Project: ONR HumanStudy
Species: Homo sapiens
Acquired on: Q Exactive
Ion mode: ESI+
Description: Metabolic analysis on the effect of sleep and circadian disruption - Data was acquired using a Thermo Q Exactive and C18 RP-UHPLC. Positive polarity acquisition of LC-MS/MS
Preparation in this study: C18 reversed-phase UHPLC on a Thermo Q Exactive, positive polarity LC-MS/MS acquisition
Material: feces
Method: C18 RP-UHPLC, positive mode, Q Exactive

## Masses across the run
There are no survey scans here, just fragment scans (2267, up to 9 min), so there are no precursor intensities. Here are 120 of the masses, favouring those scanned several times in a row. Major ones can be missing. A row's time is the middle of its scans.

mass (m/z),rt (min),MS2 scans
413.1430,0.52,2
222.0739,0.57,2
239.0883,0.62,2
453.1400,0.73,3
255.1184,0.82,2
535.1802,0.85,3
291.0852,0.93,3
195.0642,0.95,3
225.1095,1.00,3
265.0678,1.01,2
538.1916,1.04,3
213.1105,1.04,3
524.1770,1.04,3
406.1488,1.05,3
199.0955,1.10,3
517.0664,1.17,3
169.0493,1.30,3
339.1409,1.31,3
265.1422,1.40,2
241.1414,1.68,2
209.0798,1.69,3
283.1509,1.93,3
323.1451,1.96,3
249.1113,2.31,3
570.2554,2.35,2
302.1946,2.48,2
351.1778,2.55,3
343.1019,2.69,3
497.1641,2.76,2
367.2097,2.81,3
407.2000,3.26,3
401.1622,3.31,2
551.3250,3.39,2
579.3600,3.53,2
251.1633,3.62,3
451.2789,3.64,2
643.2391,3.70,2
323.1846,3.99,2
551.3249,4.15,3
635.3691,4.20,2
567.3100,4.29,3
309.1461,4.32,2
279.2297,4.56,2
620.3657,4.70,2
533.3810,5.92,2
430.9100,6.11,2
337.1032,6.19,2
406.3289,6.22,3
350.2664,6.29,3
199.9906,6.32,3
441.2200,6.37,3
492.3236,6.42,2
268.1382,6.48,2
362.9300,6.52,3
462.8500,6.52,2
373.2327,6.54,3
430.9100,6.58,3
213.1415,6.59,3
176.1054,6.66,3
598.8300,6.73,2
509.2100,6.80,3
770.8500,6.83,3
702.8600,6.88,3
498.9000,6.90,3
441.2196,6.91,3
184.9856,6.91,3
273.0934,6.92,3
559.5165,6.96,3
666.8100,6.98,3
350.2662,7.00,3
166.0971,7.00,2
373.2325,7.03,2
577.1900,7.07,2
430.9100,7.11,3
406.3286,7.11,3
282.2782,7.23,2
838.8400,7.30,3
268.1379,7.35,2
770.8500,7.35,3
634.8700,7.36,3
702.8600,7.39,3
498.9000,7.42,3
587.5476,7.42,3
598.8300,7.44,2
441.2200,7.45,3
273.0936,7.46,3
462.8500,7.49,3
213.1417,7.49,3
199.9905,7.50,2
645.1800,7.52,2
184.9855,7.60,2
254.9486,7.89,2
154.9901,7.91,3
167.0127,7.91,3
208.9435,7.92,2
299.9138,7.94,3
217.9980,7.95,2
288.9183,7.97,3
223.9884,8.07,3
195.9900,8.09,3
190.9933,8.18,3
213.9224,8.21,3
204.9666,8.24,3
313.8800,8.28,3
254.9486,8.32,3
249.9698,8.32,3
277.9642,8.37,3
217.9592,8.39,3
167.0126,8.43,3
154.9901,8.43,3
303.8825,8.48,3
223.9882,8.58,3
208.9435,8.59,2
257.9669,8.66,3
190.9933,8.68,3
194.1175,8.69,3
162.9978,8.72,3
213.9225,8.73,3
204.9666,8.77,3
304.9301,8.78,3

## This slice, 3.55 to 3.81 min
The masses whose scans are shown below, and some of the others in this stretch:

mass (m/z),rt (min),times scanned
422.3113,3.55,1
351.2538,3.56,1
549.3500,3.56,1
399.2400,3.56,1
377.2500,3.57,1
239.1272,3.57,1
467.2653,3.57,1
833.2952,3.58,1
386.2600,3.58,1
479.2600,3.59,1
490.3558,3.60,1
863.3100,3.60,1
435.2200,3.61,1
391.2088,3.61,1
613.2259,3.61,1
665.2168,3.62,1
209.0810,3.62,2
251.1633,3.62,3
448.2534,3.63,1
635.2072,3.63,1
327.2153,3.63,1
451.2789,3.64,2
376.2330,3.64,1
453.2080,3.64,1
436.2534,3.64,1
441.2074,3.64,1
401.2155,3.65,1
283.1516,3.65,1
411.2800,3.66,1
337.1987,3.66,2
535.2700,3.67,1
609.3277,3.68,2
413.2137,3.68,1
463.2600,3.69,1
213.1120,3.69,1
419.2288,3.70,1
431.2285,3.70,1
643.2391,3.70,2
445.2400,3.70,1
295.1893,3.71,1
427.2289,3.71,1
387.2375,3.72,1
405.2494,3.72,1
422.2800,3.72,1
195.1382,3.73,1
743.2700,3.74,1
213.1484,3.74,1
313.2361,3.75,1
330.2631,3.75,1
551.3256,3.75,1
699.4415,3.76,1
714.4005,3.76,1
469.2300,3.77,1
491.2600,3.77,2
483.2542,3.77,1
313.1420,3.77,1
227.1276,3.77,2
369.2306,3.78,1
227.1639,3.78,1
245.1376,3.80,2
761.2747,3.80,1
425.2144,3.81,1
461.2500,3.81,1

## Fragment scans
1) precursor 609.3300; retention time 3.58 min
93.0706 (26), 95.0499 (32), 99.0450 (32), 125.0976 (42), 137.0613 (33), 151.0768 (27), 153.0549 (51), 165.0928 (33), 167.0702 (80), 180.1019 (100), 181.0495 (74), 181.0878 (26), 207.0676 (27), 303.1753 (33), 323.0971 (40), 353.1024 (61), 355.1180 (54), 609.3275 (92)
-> Best ion formula, uncertain: C33H45N4O7+. A better scan would help confirm this. (p = 0.60).
Annotated peaks:
  609.3275: C33H45N4O7+ precursor
  355.1180: C20H19O6+
  353.1024: C20H17O6+
  323.0971: C13H15N4O6+
  303.1753: C22H23O+
  180.1019: C10H14NO2+
  167.0702: C9H11O3+
  153.0549: C8H9O3+
  99.0450: C5H7O2+
  95.0499: C6H7O+
  93.0706: C7H9+
Ranked candidates for C33H44N4O7 [M+H]+:
  CCC1=C(C)C(Cc2[nH]c(Cc3[nH]c(CC4NC(=O)C(C)=C4CCO)c(C)c3CCC(=O)O)c(CCC(=O)O)c2C)NC1=O (0.16)
  not listed (0.84)

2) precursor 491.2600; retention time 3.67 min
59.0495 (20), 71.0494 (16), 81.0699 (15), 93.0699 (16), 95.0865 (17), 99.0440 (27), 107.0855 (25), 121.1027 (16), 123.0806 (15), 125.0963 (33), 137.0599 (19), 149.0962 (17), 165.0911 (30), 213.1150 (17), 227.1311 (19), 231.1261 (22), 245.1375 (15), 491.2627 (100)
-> Ion C25H40NaO8+, likely [M+Na]+ of C25H40O8; structure open. A better scan would help confirm this. (p = 0.71).
Annotated peaks:
  491.2627: C25H40NaO8+ precursor
  165.0911: C10H13O2+
  149.0962: C10H13O+
  137.0599: C8H9O2+
  107.0855: C8H11+
  99.0440: C5H7O2+
  95.0865: C7H11+
  93.0699: C7H9+
  81.0699: C6H9+
  71.0494: C4H7O+
  59.0495: C3H7O+

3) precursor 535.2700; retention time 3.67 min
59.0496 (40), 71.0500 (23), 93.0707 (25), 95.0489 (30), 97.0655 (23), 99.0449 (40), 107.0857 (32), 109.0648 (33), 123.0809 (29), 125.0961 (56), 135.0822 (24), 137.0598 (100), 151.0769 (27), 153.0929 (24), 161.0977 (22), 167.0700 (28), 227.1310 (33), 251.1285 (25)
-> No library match. No formula scored well. Small ions: 107.0857 C8H11+, 99.0449 C5H7O2+, 97.0655 C6H9O+, 93.0707 C7H9+, 71.0500 C4H7O+, 59.0496 C3H7O+.

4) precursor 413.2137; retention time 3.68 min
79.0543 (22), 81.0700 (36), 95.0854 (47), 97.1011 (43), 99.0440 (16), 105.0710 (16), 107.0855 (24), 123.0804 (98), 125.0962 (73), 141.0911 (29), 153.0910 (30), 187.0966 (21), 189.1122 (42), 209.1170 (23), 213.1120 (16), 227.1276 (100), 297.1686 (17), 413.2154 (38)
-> Best ion formula, uncertain: C21H33O8+. This ion alone may not settle the call. (p = 0.57).
Annotated peaks:
  413.2154: C21H33O8+ precursor
  297.1686: C16H25O5+
  227.1276: C12H19O4+
  213.1120: C11H17O4+
  209.1170: C12H17O3+
  189.1122: C9H17O4+
  187.0966: C9H15O4+
  153.0910: C9H13O2+
  141.0911: C8H13O2+
  107.0855: C8H11+
  105.0710: C8H9+
  99.0440: C5H7O2+
  97.1011: C7H13+
  95.0854: C7H11+
  81.0700: C6H9+
  79.0543: C6H7+

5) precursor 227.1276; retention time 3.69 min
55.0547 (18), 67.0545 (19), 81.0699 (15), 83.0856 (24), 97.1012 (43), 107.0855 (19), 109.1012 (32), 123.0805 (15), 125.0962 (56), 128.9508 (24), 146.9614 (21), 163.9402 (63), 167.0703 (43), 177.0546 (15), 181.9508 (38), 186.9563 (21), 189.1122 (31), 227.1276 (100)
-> Composition C12H19O4+; not identified further. Possibly formed in the source. (p = 0.99).
Annotated peaks:
  227.1276: C12H19O4+ precursor
  189.1122: C9H17O4+ (loss of C3H2)
  167.0703: C9H11O3+ (loss of C3H8O)
  109.1012: C8H13+
  107.0855: C8H11+
  97.1012: C7H13+
  83.0856: C6H11+
  81.0699: C6H9+
  67.0545: C5H7+
  55.0547: C4H7+

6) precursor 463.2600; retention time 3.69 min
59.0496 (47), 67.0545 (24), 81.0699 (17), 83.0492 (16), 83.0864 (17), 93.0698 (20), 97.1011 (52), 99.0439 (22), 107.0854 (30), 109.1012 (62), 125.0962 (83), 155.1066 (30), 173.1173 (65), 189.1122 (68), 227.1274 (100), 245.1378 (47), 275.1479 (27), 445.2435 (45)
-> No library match. No formula scored well. Small ions: 109.1012 C8H13+, 107.0854 C8H11+, 97.1011 C7H13+, 93.0698 C7H9+, 83.0864 C6H11+, 81.0699 C6H9+, 67.0545 C5H7+, 59.0496 C3H7O+.

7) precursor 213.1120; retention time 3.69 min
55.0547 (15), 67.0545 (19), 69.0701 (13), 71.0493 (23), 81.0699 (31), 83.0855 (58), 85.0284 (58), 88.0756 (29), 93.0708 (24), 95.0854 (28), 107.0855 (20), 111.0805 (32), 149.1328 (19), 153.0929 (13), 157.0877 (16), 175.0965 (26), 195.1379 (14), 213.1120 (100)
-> Composition C11H17O4+; not identified further. (p = 0.95).
Annotated peaks:
  213.1120: C11H17O4+ precursor
  175.0965: C8H15O4+ (loss of C3H2)
  111.0805: C7H11O+
  107.0855: C8H11+
  95.0854: C7H11+
  93.0708: C7H9+
  85.0284: C4H5O2+
  83.0855: C6H11+
  81.0699: C6H9+
  71.0493: C4H7O+
  69.0701: C5H9+
  67.0545: C5H7+
  55.0547: C4H7+
Ranked candidates:
  8-oxo-8-prop-2-ynoxyoctanoic acid, C#CCOC(=O)CCCCCCC(=O)O as [M+H]+ (0.35)
  8-(oxiran-2-ylmethoxy)-8-oxooctanoic acid, O=C(O)CCCCCCC(=O)OCC1CO1 as [M+H-H2O]+ (0.17)
  not listed (0.48)

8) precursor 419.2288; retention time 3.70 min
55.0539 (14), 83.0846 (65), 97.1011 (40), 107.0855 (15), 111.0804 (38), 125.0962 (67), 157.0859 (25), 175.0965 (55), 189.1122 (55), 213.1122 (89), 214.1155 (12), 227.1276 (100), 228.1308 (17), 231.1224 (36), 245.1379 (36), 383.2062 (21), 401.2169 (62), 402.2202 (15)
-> Best ion formula, uncertain: C20H35O9+.
Annotated peaks:
  401.2169: C20H33O8+ (loss of H2O)
  383.2062: C20H31O7+ (loss of 2 H2O)
  245.1379: C12H21O5+
  231.1224: C11H19O5+
  227.1276: C12H19O4+
  213.1122: C11H17O4+
  189.1122: C9H17O4+
  175.0965: C8H15O4+
  157.0859: C8H13O3+
  111.0804: C7H11O+
  107.0855: C8H11+
  97.1011: C7H13+
  83.0846: C6H11+
  55.0539: C4H7+

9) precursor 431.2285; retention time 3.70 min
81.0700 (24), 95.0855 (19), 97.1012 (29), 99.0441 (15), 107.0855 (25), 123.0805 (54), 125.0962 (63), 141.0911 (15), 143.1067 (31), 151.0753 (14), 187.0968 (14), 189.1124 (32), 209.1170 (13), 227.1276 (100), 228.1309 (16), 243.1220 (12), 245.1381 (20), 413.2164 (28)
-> Best ion formula, uncertain: C21H35O9+.
Annotated peaks:
  413.2164: C21H33O8+ (loss of H2O)
  245.1381: C12H21O5+
  243.1220: C12H19O5+
  227.1276: C12H19O4+
  209.1170: C12H17O3+
  189.1124: C9H17O4+
  187.0968: C9H15O4+
  151.0753: C9H11O2+
  143.1067: C8H15O2+
  141.0911: C8H13O2+
  107.0855: C8H11+
  99.0441: C5H7O2+
  97.1012: C7H13+
  95.0855: C7H11+
  81.0700: C6H9+

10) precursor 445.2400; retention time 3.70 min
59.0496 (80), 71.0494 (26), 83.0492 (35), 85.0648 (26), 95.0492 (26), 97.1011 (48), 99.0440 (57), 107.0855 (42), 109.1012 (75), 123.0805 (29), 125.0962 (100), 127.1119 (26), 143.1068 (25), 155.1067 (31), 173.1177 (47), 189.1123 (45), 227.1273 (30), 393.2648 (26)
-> Best ion formula, uncertain: C22H37O9+. A better scan would help confirm this. (p = 0.78).
Annotated peaks:
  227.1273: C12H19O4+
  189.1123: C9H17O4+
  173.1177: C9H17O3+
  155.1067: C9H15O2+
  143.1068: C8H15O2+
  127.1119: C8H15O+
  109.1012: C8H13+
  107.0855: C8H11+
  99.0440: C5H7O2+
  97.1011: C7H13+
  95.0492: C6H7O+
  85.0648: C5H9O+
  83.0492: C5H7O+
  71.0494: C4H7O+
  59.0496: C3H7O+

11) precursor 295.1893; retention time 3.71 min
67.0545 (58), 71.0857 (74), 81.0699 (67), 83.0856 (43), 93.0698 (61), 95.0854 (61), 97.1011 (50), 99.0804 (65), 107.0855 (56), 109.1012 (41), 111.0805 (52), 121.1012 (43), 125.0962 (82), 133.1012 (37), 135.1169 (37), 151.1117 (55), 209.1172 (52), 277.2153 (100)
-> Best ion formula, uncertain: C17H27O4+. (p = 0.73).
Annotated peaks:
  209.1172: C12H17O3+ (loss of C5H10O)
  151.1117: C10H15O+
  135.1169: C10H15+
  133.1012: C10H13+
  121.1012: C9H13+
  111.0805: C7H11O+
  109.1012: C8H13+
  107.0855: C8H11+
  99.0804: C6H11O+
  97.1011: C7H13+
  95.0854: C7H11+
  93.0698: C7H9+
  83.0856: C6H11+
  81.0699: C6H9+
  71.0857: C5H11+
  67.0545: C5H7+

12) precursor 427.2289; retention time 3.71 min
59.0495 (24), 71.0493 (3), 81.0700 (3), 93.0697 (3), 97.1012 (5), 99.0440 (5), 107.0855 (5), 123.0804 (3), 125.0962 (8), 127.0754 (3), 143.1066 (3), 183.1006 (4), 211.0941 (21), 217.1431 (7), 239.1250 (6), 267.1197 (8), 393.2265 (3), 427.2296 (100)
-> Best ion formula, uncertain: C20H36NaO8+.
Annotated peaks:
  427.2296: C20H36NaO8+ precursor
  267.1197: C12H20NaO5+
  239.1250: C11H20NaO4+
  217.1431: C11H21O4+
  211.0941: C9H16NaO4+
  183.1006: C10H15O3+
  143.1066: C8H15O2+
  127.0754: C7H11O2+
  107.0855: C8H11+
  99.0440: C5H7O2+
  97.1012: C7H13+
  93.0697: C7H9+
  81.0700: C6H9+
  71.0493: C4H7O+
  59.0495: C3H7O+

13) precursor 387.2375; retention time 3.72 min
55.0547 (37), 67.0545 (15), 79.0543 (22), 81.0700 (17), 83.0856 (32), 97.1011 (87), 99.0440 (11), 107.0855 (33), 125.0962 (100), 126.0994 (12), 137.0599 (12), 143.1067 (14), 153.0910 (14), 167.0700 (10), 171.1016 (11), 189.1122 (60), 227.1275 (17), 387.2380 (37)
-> Composition C20H35O7+; not identified further. (p = 1.00).
Annotated peaks:
  387.2380: C20H35O7+ precursor
  227.1275: C12H19O4+
  189.1122: C9H17O4+
  171.1016: C9H15O3+
  167.0700: C9H11O3+
  153.0910: C9H13O2+
  143.1067: C8H15O2+
  137.0599: C8H9O2+
  107.0855: C8H11+
  99.0440: C5H7O2+
  97.1011: C7H13+
  83.0856: C6H11+
  81.0700: C6H9+
  79.0543: C6H7+
  67.0545: C5H7+
  55.0547: C4H7+

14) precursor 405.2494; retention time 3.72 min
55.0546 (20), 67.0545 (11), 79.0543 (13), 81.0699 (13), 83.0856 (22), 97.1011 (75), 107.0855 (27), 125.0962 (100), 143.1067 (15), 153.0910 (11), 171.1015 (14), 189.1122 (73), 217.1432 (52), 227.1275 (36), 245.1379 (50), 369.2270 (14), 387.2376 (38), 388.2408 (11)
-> Best ion formula, uncertain: C20H37O8+.
Annotated peaks:
  387.2376: C20H35O7+ (loss of H2O)
  369.2270: C20H33O6+ (loss of 2 H2O)
  245.1379: C12H21O5+
  227.1275: C12H19O4+
  217.1432: C11H21O4+
  189.1122: C9H17O4+
  171.1015: C9H15O3+
  153.0910: C9H13O2+
  143.1067: C8H15O2+
  107.0855: C8H11+
  97.1011: C7H13+
  83.0856: C6H11+
  81.0699: C6H9+
  79.0543: C6H7+
  67.0545: C5H7+
  55.0546: C4H7+

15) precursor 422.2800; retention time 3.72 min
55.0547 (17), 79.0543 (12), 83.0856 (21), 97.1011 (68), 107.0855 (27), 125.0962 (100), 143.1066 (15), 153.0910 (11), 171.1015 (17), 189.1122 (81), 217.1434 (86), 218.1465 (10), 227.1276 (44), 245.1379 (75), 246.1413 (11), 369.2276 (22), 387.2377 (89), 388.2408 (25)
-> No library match. No formula scored well. Small ions: 107.0855 C8H11+, 97.1011 C7H13+, 83.0856 C6H11+, 79.0543 C6H7+, 55.0547 C4H7+.

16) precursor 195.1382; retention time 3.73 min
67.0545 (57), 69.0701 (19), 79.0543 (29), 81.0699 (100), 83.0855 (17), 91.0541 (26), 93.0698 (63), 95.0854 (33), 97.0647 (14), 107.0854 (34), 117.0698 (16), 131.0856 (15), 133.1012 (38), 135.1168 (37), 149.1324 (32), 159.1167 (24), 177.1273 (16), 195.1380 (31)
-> Composition C12H19O2+; not identified further. (p = 0.92).
Annotated peaks:
  195.1380: C12H19O2+ precursor
  177.1273: C12H17O+ (loss of H2O)
  159.1167: C12H15+ (loss of 2 H2O)
  149.1324: C11H17+ (loss of CH2O2)
  135.1168: C10H15+ (loss of C2H4O2)
  133.1012: C10H13+ (loss of C2H6O2)
  131.0856: C10H11+
  117.0698: C9H9+
  107.0854: C8H11+ (loss of C4H8O2)
  97.0647: C6H9O+ (loss of C6H10O)
  95.0854: C7H11+
  93.0698: C7H9+
  91.0541: C7H7+
  83.0855: C6H11+
  81.0699: C6H9+
  79.0543: C6H7+
  69.0701: C5H9+
  67.0545: C5H7+

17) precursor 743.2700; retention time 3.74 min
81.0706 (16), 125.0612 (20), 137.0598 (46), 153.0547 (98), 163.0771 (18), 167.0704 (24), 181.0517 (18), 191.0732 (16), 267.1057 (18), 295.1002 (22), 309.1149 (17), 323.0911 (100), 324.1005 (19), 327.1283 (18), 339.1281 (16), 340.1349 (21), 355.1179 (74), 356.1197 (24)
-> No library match. No formula scored well. Small ions: 81.0706 C6H9+.

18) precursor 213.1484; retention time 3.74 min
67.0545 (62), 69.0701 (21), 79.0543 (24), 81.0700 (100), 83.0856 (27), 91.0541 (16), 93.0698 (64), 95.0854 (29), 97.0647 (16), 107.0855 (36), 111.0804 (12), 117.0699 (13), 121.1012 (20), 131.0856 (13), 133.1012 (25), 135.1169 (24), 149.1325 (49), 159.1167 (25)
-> Composition C12H21O3+; not identified further. (p = 1.00).
Annotated peaks:
  159.1167: C12H15+ (loss of 3 H2O)
  149.1325: C11H17+ (loss of CH2O2 + H2O)
  135.1169: C10H15+ (loss of C2H6O3)
  133.1012: C10H13+
  131.0856: C10H11+
  121.1012: C9H13+ (loss of C3H8O3)
  117.0699: C9H9+
  111.0804: C7H11O+
  107.0855: C8H11+
  97.0647: C6H9O+
  95.0854: C7H11+
  93.0698: C7H9+
  91.0541: C7H7+
  83.0856: C6H11+
  81.0700: C6H9+
  79.0543: C6H7+
  69.0701: C5H9+
  67.0545: C5H7+

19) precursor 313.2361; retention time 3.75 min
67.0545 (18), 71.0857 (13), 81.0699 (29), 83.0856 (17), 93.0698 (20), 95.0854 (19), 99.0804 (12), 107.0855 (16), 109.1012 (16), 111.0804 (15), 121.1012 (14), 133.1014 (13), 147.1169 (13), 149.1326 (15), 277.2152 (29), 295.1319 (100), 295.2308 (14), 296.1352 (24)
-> Composition C18H33O4+; not identified further. (p = 0.92).
Annotated peaks:
  277.2152: C18H29O2+ (loss of 2 H2O)
  149.1326: C11H17+
  147.1169: C11H15+
  133.1014: C10H13+
  121.1012: C9H13+
  111.0804: C7H11O+
  109.1012: C8H13+
  107.0855: C8H11+
  99.0804: C6H11O+
  95.0854: C7H11+
  93.0698: C7H9+
  83.0856: C6H11+
  81.0699: C6H9+
  71.0857: C5H11+
  67.0545: C5H7+

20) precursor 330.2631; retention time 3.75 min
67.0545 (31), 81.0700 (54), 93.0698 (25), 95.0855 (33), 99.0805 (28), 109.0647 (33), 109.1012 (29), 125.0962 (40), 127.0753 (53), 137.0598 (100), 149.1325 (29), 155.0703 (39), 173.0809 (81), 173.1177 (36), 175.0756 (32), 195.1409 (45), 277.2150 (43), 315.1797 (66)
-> Ion C18H36NO4+, likely [M+NH4]+ of C18H32O4; structure open. (p = 0.75).
Annotated peaks:
  277.2150: C18H29O2+ (loss of 2 H2O + NH3)
  173.1177: C9H17O3+
  173.0809: C8H13O4+
  155.0703: C8H11O3+
  149.1325: C11H17+
  137.0598: C8H9O2+
  127.0753: C7H11O2+
  109.1012: C8H13+
  109.0647: C7H9O+
  99.0805: C6H11O+
  95.0855: C7H11+
  93.0698: C7H9+
  81.0700: C6H9+
  67.0545: C5H7+

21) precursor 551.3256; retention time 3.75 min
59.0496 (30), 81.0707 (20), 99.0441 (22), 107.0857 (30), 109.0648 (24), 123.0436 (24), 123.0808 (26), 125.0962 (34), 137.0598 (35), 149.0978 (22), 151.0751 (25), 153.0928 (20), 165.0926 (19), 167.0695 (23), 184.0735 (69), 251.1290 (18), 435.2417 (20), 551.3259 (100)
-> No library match. No formula scored well. Small ions: 107.0857 C8H11+, 81.0707 C6H9+, 59.0496 C3H7O+.

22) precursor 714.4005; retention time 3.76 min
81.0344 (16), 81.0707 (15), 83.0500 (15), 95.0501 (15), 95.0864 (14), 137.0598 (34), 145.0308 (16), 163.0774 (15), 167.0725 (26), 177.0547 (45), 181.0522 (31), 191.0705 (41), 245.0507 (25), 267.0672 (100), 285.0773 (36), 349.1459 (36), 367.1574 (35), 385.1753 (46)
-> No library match. No formula scored well. Small ions: 95.0864 C7H11+, 95.0501 C6H7O+, 83.0500 C5H7O+, 81.0707 C6H9+, 81.0344 C5H5O+.

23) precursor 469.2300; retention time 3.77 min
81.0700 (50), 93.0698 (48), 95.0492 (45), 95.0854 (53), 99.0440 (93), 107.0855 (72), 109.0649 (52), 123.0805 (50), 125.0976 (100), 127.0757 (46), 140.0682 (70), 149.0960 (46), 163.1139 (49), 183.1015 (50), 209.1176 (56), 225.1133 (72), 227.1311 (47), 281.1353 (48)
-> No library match. No formula scored well. Small ions: 107.0855 C8H11+, 95.0854 C7H11+, 93.0698 C7H9+, 81.0700 C6H9+.

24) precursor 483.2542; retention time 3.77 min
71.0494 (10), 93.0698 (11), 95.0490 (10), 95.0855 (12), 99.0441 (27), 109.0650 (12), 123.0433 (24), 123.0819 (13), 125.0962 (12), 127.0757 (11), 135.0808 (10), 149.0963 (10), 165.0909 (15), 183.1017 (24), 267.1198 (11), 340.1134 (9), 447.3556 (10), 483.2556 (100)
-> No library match. No formula scored well. Small ions: 95.0855 C7H11+, 93.0698 C7H9+.

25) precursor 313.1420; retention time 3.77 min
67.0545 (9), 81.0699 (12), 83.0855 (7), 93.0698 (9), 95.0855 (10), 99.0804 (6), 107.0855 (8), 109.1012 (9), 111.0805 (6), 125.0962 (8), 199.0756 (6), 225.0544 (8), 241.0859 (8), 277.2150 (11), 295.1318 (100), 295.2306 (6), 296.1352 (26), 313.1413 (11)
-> Ion C19H21O4+, likely [M+H]+ of C19H20O4; structure open. (p = 0.82).
Annotated peaks:
  313.1413: C19H21O4+ precursor
  295.1318: C19H19O3+ (loss of H2O)
  241.0859: C15H13O3+ (loss of C4H8O)
  225.0544: C14H9O3+ (loss of C5H12O)
  199.0756: C13H11O2+
  111.0805: C7H11O+
  109.1012: C8H13+
  107.0855: C8H11+
  99.0804: C6H11O+
  95.0855: C7H11+
  93.0698: C7H9+
  83.0855: C6H11+
  81.0699: C6H9+
  67.0545: C5H7+

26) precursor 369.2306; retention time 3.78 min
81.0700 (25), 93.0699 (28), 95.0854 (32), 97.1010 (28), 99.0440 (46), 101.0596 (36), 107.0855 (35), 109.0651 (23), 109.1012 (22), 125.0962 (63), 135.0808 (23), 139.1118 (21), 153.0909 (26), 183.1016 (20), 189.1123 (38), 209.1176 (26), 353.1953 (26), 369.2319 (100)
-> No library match. No formula scored well. Small ions: 109.1012 C8H13+, 107.0855 C8H11+, 97.1010 C7H13+, 95.0854 C7H11+, 93.0699 C7H9+, 81.0700 C6H9+.

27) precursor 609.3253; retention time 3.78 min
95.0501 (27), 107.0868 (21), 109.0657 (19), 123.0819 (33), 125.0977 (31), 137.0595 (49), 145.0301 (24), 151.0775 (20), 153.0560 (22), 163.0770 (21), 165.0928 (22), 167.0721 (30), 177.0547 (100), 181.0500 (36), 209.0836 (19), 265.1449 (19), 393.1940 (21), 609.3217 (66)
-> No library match. No formula scored well. Small ions: 109.0657 C7H9O+, 95.0501 C6H7O+.

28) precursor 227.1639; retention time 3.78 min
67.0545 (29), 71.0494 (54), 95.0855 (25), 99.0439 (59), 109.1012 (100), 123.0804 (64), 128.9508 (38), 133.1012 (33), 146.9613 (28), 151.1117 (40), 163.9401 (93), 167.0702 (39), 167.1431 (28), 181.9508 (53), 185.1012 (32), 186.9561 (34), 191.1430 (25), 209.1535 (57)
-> Ion C13H23O3+, likely [M+H]+ of C13H22O3; structure open. (p = 0.91).
Annotated peaks:
  209.1535: C13H21O2+ (loss of H2O)
  191.1430: C13H19O+ (loss of 2 H2O)
  167.1431: C11H19O+ (loss of C2H4O2)
  151.1117: C10H15O+ (loss of C3H8O2)
  133.1012: C10H13+
  109.1012: C8H13+
  99.0439: C5H7O2+
  95.0855: C7H11+
  71.0494: C4H7O+
  67.0545: C5H7+

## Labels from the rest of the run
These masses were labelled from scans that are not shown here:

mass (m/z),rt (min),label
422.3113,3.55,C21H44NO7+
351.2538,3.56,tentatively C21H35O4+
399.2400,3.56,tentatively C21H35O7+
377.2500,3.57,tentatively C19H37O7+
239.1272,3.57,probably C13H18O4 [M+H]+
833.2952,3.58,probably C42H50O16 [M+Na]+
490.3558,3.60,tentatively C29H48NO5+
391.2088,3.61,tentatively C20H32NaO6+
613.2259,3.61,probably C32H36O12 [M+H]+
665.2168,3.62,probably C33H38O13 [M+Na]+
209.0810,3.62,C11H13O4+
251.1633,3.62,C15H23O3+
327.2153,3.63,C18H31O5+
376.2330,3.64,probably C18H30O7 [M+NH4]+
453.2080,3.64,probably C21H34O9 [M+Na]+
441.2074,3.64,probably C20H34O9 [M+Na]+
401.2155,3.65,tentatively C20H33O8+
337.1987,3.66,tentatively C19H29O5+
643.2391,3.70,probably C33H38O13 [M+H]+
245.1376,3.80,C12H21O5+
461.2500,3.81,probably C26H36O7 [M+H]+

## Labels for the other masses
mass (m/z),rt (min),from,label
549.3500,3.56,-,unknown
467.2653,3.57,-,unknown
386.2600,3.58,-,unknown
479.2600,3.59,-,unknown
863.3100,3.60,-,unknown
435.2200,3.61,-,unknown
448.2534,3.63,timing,probably [M+NH4]+ of the molecule that gives 453.2080 (C21H34O9)
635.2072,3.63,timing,probably [M+Na]+ of the molecule that gives 613.2259 (C32H36O12)
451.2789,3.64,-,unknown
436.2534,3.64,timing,probably [M+NH4]+ of the molecule that gives 441.2074 (C20H34O9)
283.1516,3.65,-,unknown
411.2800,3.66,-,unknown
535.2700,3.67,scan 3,unknown
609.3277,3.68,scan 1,tentatively C33H45N4O7+
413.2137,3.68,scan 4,tentatively C21H33O8+
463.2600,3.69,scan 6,unknown
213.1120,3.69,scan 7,C11H17O4+
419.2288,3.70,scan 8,tentatively C20H35O9+
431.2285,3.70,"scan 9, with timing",probably [M+H]+ of the molecule that gives 453.2080 (C21H34O9)
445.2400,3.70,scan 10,tentatively C22H37O9+
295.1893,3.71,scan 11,tentatively C17H27O4+
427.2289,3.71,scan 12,tentatively C20H36NaO8+
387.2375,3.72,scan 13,C20H35O7+
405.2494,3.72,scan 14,tentatively C20H37O8+
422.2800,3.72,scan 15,unknown
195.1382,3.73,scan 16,C12H19O2+
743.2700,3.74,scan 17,unknown
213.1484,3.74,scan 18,C12H21O3+
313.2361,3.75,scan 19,C18H33O4+
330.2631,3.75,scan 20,probably C18H32O4 [M+NH4]+
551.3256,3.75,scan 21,unknown
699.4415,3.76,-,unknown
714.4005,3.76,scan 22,unknown
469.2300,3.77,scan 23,unknown
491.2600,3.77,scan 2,probably C25H40O8 [M+Na]+
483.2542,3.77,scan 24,unknown
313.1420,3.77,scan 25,probably C19H20O4 [M+H]+
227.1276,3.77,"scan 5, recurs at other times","C12H19O4+ (perhaps background, or a peak's tail)"
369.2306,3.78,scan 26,unknown
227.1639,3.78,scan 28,probably C13H22O3 [M+H]+
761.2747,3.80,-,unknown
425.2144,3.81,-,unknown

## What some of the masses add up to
- At 3.61 min, 2 masses probably come from one molecule, C32H36O12: 613.2259 [M+H]+ and 635.2072 [M+Na]+.
- At 3.64 min, 3 masses probably come from one molecule, C21H34O9: 453.2080 [M+Na]+, 431.2285 [M+H]+ and 448.2534 [M+NH4]+.
- At 3.64 min, 2 masses probably come from one molecule, C20H34O9: 441.2074 [M+Na]+ and 436.2534 [M+NH4]+.